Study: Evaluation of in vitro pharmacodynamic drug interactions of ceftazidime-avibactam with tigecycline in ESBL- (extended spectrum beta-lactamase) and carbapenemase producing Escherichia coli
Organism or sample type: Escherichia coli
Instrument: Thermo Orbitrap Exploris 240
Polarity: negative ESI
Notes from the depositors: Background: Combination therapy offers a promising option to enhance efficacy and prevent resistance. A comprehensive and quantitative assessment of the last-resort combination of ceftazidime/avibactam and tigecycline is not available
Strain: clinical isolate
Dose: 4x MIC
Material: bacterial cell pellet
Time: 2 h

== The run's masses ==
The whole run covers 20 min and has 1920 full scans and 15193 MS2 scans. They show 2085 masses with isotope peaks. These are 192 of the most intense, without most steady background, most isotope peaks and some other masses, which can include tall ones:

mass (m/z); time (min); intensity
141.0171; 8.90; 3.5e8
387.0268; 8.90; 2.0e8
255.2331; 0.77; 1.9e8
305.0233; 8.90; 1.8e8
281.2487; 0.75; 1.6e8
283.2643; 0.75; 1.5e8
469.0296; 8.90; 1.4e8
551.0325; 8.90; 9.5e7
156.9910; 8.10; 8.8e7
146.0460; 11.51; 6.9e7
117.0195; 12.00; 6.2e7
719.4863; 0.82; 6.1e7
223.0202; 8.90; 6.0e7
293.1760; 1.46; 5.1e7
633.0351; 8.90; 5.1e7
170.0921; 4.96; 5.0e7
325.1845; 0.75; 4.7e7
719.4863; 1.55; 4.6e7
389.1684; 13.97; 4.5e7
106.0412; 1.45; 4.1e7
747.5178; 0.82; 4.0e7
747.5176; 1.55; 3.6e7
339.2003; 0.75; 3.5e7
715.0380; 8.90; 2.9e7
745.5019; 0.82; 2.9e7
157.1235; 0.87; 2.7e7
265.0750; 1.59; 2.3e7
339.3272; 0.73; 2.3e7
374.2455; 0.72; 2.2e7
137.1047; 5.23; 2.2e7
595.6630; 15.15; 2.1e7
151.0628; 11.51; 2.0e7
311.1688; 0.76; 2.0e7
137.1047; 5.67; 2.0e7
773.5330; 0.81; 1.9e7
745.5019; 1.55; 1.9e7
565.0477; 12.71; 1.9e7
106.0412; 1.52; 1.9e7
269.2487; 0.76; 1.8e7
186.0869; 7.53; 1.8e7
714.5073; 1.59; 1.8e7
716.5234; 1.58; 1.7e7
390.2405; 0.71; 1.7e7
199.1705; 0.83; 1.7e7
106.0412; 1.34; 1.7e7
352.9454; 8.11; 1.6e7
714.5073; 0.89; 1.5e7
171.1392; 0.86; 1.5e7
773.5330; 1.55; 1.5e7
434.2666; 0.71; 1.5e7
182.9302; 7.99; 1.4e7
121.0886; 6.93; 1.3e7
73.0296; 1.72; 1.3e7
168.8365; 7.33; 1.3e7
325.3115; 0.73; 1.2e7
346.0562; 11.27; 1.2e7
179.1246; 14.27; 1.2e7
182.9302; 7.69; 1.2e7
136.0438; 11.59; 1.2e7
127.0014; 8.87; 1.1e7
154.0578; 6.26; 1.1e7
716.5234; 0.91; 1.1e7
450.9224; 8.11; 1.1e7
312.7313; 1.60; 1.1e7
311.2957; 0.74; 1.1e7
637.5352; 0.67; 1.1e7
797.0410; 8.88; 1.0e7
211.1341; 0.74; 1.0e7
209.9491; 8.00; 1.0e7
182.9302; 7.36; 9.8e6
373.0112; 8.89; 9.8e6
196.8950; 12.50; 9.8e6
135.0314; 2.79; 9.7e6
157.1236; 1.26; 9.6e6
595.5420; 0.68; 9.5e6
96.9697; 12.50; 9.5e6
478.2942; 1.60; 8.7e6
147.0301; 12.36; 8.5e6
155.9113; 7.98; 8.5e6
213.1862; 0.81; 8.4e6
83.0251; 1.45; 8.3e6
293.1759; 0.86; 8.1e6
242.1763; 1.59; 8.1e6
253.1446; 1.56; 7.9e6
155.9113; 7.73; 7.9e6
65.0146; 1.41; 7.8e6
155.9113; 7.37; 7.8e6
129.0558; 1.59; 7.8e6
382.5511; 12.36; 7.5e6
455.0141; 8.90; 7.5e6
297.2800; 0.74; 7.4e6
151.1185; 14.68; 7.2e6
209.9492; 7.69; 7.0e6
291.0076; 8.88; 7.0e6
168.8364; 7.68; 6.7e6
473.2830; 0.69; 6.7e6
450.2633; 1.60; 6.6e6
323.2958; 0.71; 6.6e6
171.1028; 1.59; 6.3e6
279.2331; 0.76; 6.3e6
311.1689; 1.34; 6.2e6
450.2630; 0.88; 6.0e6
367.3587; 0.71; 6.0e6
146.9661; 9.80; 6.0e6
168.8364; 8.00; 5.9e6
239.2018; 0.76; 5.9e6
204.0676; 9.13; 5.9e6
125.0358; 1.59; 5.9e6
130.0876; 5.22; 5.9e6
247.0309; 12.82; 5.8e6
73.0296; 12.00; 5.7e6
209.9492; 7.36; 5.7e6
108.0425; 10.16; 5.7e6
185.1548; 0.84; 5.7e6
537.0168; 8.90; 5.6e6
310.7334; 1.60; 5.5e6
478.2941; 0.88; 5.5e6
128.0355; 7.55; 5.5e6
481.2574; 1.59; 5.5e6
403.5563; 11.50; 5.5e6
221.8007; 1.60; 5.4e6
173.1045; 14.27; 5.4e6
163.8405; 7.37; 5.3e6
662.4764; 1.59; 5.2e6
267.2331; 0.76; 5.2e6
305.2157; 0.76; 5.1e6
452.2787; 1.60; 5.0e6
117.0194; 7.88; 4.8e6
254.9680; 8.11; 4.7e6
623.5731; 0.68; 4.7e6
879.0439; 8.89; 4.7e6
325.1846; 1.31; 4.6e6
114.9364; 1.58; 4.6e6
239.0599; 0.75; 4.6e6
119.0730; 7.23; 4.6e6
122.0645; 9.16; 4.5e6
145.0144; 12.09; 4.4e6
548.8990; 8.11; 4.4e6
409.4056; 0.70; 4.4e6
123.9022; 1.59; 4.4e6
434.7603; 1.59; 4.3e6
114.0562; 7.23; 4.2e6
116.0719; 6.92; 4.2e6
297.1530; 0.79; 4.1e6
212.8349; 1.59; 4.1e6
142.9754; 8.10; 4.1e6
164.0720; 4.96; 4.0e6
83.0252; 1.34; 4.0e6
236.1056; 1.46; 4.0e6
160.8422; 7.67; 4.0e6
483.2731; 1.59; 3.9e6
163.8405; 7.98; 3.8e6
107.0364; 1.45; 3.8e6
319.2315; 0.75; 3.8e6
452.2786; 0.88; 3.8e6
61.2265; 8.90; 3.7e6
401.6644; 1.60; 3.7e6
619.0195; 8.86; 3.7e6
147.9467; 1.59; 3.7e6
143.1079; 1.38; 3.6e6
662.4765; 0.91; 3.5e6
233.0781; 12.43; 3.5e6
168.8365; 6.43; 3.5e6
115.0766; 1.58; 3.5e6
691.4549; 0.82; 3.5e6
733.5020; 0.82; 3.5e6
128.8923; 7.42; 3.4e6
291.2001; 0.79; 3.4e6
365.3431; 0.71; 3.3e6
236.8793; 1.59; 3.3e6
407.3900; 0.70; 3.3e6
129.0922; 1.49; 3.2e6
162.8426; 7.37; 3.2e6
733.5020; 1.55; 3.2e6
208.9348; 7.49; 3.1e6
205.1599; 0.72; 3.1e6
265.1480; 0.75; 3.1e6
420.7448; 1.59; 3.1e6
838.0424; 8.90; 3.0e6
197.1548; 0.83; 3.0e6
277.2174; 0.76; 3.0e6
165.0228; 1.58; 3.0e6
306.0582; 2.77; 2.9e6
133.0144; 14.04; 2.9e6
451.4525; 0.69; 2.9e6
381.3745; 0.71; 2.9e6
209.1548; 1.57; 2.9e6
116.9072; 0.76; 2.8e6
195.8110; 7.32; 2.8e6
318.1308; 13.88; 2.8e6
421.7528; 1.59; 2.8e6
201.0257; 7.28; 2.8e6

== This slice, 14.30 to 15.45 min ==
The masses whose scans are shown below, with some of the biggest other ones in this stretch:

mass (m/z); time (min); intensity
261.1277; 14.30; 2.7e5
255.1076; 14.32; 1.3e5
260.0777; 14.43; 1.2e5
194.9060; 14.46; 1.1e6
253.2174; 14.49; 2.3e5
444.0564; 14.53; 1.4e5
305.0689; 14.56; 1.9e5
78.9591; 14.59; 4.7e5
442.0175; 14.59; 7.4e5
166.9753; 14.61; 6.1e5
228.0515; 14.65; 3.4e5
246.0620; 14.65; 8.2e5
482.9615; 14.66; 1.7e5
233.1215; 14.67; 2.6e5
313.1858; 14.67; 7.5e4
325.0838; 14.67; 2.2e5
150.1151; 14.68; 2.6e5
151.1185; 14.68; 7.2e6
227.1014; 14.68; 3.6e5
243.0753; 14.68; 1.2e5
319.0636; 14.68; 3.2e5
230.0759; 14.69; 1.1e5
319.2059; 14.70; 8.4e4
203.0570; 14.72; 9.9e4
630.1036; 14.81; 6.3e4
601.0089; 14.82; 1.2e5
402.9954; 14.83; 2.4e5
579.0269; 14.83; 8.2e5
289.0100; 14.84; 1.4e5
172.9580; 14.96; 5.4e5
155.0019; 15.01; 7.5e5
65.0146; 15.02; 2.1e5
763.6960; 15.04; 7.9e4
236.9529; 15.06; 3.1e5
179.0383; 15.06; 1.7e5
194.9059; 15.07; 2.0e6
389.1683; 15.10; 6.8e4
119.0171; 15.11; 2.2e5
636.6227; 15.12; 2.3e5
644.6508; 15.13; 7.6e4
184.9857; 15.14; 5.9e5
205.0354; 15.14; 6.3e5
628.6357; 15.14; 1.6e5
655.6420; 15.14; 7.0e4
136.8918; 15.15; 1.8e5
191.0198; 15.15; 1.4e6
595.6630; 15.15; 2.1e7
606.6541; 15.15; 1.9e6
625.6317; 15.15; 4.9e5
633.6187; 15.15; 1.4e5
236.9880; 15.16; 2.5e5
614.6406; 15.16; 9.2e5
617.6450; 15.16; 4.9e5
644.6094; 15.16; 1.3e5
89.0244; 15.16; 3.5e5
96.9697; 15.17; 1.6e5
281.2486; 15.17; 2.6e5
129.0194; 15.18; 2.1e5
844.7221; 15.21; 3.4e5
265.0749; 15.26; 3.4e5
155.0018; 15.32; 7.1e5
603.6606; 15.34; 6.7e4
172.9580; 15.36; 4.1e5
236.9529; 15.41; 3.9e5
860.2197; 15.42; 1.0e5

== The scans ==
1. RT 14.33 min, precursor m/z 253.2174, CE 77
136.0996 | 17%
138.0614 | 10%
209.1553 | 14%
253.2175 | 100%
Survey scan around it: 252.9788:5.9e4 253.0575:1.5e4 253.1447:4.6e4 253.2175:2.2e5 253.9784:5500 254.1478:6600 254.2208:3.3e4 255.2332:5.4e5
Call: Likely formula C16H30O2 ([M-H]-, ion C16H29O2-).

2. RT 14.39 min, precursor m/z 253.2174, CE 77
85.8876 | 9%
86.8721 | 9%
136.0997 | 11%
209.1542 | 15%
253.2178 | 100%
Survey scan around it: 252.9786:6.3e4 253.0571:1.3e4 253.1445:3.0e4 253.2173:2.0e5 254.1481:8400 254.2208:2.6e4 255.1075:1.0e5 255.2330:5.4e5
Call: Likely formula C16H30O2 ([M-H]-, ion C16H29O2-).

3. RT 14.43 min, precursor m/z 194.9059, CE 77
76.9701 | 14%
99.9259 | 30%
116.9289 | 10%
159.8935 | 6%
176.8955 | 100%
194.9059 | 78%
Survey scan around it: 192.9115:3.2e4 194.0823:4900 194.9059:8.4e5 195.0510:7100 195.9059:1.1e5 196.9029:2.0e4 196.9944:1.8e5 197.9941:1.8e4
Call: Reads as inorganic or metal-containing ion.

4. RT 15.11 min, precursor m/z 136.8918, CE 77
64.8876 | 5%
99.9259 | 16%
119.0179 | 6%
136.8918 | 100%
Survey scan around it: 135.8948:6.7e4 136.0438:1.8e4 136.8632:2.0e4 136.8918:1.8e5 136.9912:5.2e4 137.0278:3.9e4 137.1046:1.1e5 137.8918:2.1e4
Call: Reads as inorganic or metal-containing ion. A better scan would help confirm this. The spectrum may be mixed.

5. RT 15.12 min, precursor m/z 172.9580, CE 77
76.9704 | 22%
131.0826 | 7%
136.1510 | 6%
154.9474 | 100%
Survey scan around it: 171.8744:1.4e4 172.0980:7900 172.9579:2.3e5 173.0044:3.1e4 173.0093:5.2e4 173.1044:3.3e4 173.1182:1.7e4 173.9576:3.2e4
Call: Mass differences fit H2O to 154.9474. Best ion formula, uncertain: C2H5O5S2-. A better scan would help confirm this.

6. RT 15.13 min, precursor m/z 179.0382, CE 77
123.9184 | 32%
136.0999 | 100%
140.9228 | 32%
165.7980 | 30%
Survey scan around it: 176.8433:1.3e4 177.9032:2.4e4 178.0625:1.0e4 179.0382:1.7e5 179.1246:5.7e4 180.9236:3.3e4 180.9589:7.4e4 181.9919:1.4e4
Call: Reads as inorganic or metal-containing ion.

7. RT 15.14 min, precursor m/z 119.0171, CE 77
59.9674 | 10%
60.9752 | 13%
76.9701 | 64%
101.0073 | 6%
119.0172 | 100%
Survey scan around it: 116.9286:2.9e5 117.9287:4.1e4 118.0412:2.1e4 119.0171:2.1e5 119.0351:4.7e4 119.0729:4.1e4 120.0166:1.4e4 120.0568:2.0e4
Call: Mass differences fit C3H6 to 76.9701. Peaks explained: 101.0073 C4H5OS-, 76.9701 CHO2S-, 60.9752 CHOS-. Best ion formula, uncertain: C4H7O2S-. Class: Sulfonyls.

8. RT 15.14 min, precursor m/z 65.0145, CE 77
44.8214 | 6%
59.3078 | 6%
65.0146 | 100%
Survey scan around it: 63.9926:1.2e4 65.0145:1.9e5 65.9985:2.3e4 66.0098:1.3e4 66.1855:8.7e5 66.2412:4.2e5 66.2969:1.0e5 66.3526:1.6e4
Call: Composition C3HN2-; not identified further. A better scan would help confirm this.

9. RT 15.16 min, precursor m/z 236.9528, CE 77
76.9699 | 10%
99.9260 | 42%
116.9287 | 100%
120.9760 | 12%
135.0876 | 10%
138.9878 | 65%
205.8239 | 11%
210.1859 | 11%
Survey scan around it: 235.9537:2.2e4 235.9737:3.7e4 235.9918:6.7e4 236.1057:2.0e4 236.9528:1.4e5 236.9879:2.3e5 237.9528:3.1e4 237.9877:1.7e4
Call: Reads as inorganic or metal-containing ion. The spectrum may be mixed.

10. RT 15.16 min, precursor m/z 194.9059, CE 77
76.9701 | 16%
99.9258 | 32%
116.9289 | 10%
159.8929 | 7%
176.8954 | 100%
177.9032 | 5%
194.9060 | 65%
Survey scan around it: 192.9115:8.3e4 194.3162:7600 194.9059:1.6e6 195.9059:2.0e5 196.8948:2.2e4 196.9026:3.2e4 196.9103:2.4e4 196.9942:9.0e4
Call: Reads as inorganic or metal-containing ion.

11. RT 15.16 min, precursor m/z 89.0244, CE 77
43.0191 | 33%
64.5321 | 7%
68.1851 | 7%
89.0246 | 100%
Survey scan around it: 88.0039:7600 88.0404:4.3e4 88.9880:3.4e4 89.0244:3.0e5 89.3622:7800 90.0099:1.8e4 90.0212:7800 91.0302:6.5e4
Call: Mass differences fit CH2O2 to 43.0191. Composition C3H5O3-; not identified further. A better scan would help confirm this.

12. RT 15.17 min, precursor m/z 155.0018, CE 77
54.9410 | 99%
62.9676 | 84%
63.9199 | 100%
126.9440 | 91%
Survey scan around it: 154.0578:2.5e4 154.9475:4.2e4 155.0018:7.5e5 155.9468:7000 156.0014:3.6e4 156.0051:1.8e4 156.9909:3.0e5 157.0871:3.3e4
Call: Reads as inorganic or metal-containing ion.

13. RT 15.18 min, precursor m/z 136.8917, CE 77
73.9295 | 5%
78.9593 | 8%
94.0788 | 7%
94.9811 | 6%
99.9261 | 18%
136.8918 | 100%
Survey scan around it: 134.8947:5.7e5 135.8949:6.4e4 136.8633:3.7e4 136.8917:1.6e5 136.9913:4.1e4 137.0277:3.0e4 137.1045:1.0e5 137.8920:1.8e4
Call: Reads as inorganic or metal-containing ion. The spectrum may be mixed.

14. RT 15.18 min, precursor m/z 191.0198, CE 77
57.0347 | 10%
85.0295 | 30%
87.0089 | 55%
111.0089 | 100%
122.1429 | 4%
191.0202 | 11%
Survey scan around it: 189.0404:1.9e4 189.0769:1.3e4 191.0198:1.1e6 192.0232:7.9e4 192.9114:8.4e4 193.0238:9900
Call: Peaks explained: 111.0089 C5H3O3-, 87.0089 C3H3O3-. Likely Citric acid, O=C(O)CC(O)(CC(=O)O)C(=O)O or a close isomer (C6H8O7, [M-H]-). Class: Carboxylic acids and derivatives.
Ranked candidates for C6H8O7 [M-H]-:
Citric acid, O=C(O)CC(O)(CC(=O)O)C(=O)O 0.47
something else 0.53

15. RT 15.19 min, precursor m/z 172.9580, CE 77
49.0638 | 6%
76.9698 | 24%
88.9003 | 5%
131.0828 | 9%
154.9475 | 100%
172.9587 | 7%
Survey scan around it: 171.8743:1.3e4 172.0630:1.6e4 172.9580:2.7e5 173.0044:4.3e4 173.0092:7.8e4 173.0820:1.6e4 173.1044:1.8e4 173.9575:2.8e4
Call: Mass differences fit H2O to 154.9475. Best ion formula, uncertain: C2H5O5S2-. A better scan would help confirm this.

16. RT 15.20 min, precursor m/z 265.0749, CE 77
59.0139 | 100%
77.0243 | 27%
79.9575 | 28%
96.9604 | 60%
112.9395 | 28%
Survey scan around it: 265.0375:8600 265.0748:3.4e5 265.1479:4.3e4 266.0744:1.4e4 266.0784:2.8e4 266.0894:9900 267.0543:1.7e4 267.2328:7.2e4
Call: Best ion formula, uncertain: C10H17O6S-. A better scan would help confirm this.

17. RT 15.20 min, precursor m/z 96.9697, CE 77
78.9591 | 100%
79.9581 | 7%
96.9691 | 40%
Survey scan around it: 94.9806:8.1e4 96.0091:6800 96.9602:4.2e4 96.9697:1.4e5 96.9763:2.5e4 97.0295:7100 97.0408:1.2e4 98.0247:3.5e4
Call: Mass differences fit H2O to 78.9591. Best ion formula, uncertain: CH2ClO3-. A better scan would help confirm this.
Ranked candidates for CH3ClO3 [M-H]-:
chloromethanetriol, OC(O)(O)Cl 0.21
something else 0.79

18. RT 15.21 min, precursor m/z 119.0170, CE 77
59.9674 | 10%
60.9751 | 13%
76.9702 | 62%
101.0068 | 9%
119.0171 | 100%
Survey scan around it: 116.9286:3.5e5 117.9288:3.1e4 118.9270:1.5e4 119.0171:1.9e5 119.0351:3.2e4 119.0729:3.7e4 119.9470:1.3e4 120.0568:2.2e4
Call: Mass differences fit H2O to 101.0068, C3H6 to 76.9702. Best ion formula, uncertain: C4H7O2S-. Class: Sulfonyls.

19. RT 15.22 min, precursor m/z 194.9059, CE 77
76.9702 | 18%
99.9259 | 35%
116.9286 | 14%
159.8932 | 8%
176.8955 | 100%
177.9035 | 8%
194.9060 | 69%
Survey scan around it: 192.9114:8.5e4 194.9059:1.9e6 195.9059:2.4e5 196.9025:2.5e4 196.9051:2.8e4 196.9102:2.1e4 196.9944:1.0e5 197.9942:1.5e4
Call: Reads as inorganic or metal-containing ion.

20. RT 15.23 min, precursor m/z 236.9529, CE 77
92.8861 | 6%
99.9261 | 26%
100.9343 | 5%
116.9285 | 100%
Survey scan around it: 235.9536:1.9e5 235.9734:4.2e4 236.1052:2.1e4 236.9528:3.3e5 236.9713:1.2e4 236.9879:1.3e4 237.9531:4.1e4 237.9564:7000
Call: Reads as inorganic or metal-containing ion. A better scan would help confirm this.

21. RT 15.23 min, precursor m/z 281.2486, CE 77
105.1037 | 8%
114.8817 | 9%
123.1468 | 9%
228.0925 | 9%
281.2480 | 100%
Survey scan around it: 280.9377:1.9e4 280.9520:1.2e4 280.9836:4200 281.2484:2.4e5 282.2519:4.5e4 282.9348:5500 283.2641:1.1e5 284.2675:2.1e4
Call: Composition C18H33O2-; not identified further.

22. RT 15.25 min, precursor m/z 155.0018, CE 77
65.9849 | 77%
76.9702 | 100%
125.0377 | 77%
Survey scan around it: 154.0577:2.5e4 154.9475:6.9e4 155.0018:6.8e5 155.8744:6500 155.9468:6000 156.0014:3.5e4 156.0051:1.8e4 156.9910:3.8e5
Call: Composition C3H7O5S-; not identified further. A better scan would help confirm this.

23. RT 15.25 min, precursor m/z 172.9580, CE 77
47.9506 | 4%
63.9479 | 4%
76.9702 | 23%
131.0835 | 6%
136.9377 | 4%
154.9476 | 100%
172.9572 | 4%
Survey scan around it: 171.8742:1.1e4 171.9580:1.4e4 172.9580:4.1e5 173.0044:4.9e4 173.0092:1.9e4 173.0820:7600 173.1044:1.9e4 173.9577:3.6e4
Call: Mass differences fit H2O to 154.9476. Best ion formula, uncertain: C2H5O5S2-. A better scan would help confirm this.

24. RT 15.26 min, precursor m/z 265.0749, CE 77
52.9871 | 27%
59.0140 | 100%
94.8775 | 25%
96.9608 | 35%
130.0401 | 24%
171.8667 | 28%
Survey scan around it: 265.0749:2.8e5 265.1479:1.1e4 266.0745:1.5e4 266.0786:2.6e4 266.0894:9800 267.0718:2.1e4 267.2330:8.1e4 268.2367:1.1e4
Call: Composition C10H17O6S-; not identified further. A better scan would help confirm this.

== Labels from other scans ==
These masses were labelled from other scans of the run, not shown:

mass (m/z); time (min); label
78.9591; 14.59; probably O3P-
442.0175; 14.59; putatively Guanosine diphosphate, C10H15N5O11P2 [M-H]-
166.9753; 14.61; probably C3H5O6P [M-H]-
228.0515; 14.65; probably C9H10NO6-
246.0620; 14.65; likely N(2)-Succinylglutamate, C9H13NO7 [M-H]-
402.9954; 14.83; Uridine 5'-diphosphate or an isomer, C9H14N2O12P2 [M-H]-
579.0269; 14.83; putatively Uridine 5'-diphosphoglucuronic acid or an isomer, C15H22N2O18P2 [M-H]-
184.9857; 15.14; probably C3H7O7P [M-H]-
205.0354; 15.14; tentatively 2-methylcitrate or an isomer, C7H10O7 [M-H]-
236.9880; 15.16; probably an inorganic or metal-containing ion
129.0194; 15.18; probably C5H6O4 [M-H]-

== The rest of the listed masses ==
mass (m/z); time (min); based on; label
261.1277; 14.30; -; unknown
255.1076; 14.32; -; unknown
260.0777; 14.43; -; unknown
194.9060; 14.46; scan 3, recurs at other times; probably an inorganic or metal-containing ion (perhaps background, or a peak's tail)
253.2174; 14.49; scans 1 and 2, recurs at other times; probably C16H30O2 [M-H]- (perhaps background, or a peak's tail)
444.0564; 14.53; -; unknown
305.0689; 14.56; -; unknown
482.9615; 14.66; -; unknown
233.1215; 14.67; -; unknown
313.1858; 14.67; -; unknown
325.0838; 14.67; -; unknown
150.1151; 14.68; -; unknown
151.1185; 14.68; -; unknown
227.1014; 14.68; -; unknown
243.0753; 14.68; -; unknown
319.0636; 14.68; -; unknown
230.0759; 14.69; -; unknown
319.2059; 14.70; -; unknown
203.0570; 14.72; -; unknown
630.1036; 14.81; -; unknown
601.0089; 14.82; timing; probably [M+Na-2H]- of the molecule that gives 579.0269 (putatively Uridine 5'-diphosphoglucuronic acid or an isomer)
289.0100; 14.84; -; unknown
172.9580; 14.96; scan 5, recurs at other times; tentatively C2H5O5S2- (perhaps background, or a peak's tail)
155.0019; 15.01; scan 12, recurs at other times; probably an inorganic or metal-containing ion (perhaps background, or a peak's tail)
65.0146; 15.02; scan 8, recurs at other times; probably C3HN2- (perhaps background, or a peak's tail)
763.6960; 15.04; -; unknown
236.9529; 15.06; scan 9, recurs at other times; probably an inorganic or metal-containing ion (perhaps background, or a peak's tail)
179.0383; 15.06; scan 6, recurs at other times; probably an inorganic or metal-containing ion (perhaps background, or a peak's tail)
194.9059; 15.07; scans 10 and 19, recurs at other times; probably an inorganic or metal-containing ion (perhaps background, or a peak's tail)
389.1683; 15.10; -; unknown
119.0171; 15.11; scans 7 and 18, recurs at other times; tentatively C4H7O2S- (perhaps background, or a peak's tail)
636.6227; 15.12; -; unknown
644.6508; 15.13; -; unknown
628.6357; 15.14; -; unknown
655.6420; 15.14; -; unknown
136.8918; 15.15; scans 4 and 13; probably an inorganic or metal-containing ion
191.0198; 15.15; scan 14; likely Citric acid or an isomer, C6H8O7 [M-H]-
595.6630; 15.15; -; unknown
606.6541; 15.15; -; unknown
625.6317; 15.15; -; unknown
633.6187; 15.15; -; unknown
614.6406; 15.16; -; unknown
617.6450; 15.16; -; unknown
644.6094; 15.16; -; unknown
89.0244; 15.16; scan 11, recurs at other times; probably C3H5O3- (perhaps background, or a peak's tail)
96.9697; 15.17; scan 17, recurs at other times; tentatively CH2ClO3- (perhaps background, or a peak's tail)
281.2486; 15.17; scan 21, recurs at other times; probably C18H33O2- (perhaps background, or a peak's tail)
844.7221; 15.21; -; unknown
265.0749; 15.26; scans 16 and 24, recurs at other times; tentatively C10H17O6S- (perhaps background, or a peak's tail)
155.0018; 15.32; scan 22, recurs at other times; probably C3H7O5S- (perhaps background, or a peak's tail)
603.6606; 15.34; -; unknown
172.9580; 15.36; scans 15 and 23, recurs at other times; tentatively C2H5O5S2- (perhaps background, or a peak's tail)
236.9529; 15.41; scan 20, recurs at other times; probably an inorganic or metal-containing ion (perhaps background, or a peak's tail)
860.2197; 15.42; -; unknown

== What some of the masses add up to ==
- At 14.83 min, 2 masses probably come from one molecule, putatively Uridine 5'-diphosphoglucuronic acid or an isomer (C15H22N2O18P2): 579.0269 [M-H]- and 601.0089 [M+Na-2H]-.